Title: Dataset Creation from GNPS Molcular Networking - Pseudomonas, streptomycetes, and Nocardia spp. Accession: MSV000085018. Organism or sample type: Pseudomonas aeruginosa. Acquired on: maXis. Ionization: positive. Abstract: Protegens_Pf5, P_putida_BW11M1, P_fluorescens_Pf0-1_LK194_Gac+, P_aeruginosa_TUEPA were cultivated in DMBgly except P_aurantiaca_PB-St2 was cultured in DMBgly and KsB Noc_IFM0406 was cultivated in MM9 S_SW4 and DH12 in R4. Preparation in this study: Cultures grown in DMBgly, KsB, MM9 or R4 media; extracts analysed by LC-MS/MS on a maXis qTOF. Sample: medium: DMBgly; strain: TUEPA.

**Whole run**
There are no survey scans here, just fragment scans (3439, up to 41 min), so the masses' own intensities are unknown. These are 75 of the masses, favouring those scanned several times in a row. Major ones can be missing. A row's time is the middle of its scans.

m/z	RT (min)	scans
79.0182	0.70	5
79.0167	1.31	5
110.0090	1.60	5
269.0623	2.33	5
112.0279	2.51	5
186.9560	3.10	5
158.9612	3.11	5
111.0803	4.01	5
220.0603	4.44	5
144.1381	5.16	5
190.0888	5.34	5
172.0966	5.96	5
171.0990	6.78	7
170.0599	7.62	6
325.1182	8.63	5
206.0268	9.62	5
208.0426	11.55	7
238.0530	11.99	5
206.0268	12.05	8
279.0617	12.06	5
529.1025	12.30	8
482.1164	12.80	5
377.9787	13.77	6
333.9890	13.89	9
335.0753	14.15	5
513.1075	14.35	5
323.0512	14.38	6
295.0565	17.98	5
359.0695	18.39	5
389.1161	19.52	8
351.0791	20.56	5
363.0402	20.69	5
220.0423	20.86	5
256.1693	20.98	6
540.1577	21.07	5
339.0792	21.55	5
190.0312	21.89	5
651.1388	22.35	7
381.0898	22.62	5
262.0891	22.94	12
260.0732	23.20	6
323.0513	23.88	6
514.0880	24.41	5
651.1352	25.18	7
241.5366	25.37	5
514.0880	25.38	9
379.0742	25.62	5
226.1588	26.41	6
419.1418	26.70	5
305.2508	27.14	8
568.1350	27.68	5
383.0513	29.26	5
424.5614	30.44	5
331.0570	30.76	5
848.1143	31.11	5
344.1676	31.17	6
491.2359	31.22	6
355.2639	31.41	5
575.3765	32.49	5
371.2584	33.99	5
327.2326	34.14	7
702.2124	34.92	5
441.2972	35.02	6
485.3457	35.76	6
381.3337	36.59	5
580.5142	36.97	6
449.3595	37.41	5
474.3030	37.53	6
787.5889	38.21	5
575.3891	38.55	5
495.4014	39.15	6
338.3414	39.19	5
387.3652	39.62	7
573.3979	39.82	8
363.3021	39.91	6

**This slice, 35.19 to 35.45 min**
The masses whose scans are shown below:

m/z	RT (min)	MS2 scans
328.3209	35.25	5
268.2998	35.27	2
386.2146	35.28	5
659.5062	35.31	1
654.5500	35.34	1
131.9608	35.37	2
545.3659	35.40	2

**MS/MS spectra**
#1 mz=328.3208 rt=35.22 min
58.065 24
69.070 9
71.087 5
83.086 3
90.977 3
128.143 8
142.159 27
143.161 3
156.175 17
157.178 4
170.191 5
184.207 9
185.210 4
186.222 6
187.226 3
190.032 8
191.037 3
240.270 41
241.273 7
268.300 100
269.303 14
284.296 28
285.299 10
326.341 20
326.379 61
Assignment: C20H42NO2+; most likely C20H41NO2 as [M+H]+. No structure assigned.
Assigned peaks: 284.296: C18H38NO+ (loss of C2H4O); 268.300: C18H38N+ (loss of C2H4O2); 240.270: C16H34N+ (loss of C4H8O2); 186.222: C12H28N+ (loss of C8H14O2); 184.207: C12H26N+ (loss of C8H16O2); 170.191: C11H24N+ (loss of C9H18O2); 156.175: C10H22N+ (loss of C10H20O2); 142.159: C9H20N+ (loss of C11H22O2); 128.143: C8H18N+; 71.087: C5H11+; 69.070: C5H9+; 58.065: C3H8N+

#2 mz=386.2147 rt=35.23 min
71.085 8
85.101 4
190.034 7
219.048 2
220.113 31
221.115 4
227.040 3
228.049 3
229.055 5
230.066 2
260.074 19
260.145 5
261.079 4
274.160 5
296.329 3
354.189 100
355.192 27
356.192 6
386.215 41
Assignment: Tentative formulas, best first: C23H32NO2S+, score 0.15. Neutral losses: CH4O to 354.189. Low-mass fragments fit 71.085 C5H11+.

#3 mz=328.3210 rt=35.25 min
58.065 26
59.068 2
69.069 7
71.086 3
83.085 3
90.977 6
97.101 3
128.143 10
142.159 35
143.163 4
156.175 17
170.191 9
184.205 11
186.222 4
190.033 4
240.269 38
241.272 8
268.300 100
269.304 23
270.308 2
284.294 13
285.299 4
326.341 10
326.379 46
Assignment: C20H42NO2+; most likely C20H41NO2 as [M+H]+. No structure assigned.
Assigned peaks: 284.294: C18H38NO+ (loss of C2H4O); 268.300: C18H38N+ (loss of C2H4O2); 240.269: C16H34N+ (loss of C4H8O2); 186.222: C12H28N+ (loss of C8H14O2); 184.205: C12H26N+ (loss of C8H16O2); 170.191: C11H24N+ (loss of C9H18O2); 156.175: C10H22N+ (loss of C10H20O2); 142.159: C9H20N+ (loss of C11H22O2); 128.143: C8H18N+; 69.069: C5H9+; 58.065: C3H8N+

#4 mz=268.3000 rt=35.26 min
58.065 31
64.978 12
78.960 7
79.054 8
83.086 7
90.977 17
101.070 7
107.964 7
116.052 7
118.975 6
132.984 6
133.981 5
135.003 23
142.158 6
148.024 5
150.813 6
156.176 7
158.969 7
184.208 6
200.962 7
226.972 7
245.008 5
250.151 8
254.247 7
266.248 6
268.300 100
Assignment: Ion formula probably C18H38N+.

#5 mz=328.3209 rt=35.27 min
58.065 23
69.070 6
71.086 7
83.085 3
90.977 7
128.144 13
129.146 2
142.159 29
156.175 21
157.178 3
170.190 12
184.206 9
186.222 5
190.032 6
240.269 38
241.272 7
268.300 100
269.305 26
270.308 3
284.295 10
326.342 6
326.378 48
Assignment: C20H42NO2+; most likely C20H41NO2 as [M+H]+. No structure assigned.
Assigned peaks: 284.295: C18H38NO+ (loss of C2H4O); 268.300: C18H38N+ (loss of C2H4O2); 240.269: C16H34N+ (loss of C4H8O2); 186.222: C12H28N+ (loss of C8H14O2); 184.206: C12H26N+ (loss of C8H16O2); 170.190: C11H24N+ (loss of C9H18O2); 156.175: C10H22N+ (loss of C10H20O2); 142.159: C9H20N+ (loss of C11H22O2); 128.144: C8H18N+; 71.086: C5H11+; 69.070: C5H9+; 58.065: C3H8N+

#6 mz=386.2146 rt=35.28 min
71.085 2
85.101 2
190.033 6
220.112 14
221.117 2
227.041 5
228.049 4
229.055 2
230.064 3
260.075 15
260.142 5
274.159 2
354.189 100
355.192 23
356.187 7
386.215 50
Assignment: Tentative formulas, best first: C23H32NO2S+, score 0.16. Neutral losses: CH4O to 354.189.

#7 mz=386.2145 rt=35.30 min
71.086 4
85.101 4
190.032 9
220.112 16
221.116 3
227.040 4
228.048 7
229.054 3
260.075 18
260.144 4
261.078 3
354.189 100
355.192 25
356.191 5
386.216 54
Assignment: Tentative formulas, best first: C23H32NO2S+, score 0.25. Neutral losses: CH4O to 354.189.

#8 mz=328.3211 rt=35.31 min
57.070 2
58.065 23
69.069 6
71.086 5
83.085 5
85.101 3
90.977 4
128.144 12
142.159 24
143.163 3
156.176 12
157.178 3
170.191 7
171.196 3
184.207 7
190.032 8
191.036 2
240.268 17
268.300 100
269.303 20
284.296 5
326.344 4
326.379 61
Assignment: C20H42NO2+; most likely C20H41NO2 as [M+H]+. No structure assigned.
Assigned peaks: 284.296: C18H38NO+ (loss of C2H4O); 268.300: C18H38N+ (loss of C2H4O2); 240.268: C16H34N+ (loss of C4H8O2); 170.191: C11H24N+ (loss of C9H18O2); 156.176: C10H22N+ (loss of C10H20O2); 142.159: C9H20N+ (loss of C11H22O2); 128.144: C8H18N+; 83.085: C6H11+; 71.086: C5H11+; 69.069: C5H9+; 58.065: C3H8N+

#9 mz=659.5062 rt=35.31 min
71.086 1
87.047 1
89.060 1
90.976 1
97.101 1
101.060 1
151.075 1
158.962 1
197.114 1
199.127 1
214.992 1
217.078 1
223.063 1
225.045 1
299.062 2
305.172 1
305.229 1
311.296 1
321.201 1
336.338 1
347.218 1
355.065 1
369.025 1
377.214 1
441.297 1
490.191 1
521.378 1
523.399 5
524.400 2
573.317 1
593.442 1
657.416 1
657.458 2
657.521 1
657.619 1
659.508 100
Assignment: Ion formula probably C35H72NaO9+. This ion alone may not settle the call.

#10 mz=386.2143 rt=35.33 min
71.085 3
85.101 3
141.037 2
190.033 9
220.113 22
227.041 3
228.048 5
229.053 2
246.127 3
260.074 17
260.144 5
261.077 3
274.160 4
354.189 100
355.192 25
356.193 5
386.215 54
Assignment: Tentative formulas, best first: C23H32NO2S+, score 0.20. Neutral losses: CH4O to 354.189.

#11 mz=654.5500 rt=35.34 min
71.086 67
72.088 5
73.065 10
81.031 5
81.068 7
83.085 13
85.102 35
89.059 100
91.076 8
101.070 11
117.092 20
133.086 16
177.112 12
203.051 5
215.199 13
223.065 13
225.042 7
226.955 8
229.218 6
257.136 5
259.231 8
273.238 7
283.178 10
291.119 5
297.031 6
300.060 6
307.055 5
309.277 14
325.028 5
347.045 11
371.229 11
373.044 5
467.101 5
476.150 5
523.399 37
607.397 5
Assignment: C35H76NO9+; most likely C35H72O9 as [M+NH4]+. No structure assigned.
Possible structures for C35H72O9 [M+NH4]+ (probability): CCCCCCCCCCCCOCCOCCOCCOCCOCCOCCOCCOCCOCCCCCCC 15%; CCCCCCCCCCCCCCCOCC(C)OCC(C)OCC(C)OCC(C)OCCOCCOCCOCCO 5%; CCCCCCCCCCCCCCCOCCOCCOCCOCCOCCOCCOCCOCCOCCCC 4%; CCCCCCCCCCCCCOCCOCCOCCOCCOCCOCCOCCOCCOCCCCCC 4%; none of these 72%
Assigned peaks: 371.229: C16H35O9+; 283.178: C15H25NO4+•; 91.076: C4H11O2+; 85.102: C6H13+; 83.085: C6H11+; 73.065: C4H9O+; 71.086: C5H11+

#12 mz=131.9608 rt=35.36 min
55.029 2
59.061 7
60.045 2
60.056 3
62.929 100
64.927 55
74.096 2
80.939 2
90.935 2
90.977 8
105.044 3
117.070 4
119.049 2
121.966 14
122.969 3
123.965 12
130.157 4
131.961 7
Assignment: Likely inorganic or metal-containing ion.

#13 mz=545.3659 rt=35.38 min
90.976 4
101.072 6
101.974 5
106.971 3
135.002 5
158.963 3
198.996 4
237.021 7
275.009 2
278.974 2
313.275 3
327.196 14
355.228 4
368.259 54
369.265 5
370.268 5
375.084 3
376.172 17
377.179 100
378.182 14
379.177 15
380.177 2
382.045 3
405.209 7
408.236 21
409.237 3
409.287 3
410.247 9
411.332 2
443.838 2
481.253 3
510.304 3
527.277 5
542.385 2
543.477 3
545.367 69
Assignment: Ion formula probably C28H58NaO4S2+.
Assigned peaks: 545.367: C28H58NaO4S2+ precursor; 377.179: C16H34NaO4S2+ (loss of C12H24); 355.228: C18H36NaO3S+ (loss of C10H22OS); 327.196: C16H32NaO3S+

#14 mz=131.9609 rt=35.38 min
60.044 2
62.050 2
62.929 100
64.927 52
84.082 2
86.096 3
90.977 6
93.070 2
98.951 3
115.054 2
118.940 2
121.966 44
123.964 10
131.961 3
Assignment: Likely inorganic or metal-containing ion.

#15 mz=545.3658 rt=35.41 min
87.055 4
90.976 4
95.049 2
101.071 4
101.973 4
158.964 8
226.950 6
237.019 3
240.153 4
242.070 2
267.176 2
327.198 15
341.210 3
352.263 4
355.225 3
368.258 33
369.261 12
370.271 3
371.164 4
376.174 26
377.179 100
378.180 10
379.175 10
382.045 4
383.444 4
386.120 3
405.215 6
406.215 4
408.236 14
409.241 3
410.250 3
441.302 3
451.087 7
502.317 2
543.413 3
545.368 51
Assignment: Ion formula probably C28H58NaO4S2+.
Assigned peaks: 545.368: C28H58NaO4S2+ precursor; 377.179: C16H34NaO4S2+ (loss of C12H24); 327.198: C16H32NaO3S+

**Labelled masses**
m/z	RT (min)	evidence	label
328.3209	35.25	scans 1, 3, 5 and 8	probably C20H41NO2 [M+H]+
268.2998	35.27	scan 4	tentatively C18H38N+
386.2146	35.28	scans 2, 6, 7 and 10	unknown
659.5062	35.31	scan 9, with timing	probably [M+Na]+ of the molecule that gives 654.5500 (C35H72O9)
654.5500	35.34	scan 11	probably C35H72O9 [M+NH4]+
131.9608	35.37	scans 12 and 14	probably an inorganic or metal-containing ion
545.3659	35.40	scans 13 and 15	tentatively C28H58NaO4S2+

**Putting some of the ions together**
- At 35.34 min, 2 masses probably come from one molecule, C35H72O9: 654.5500 [M+NH4]+ and 659.5062 [M+Na]+.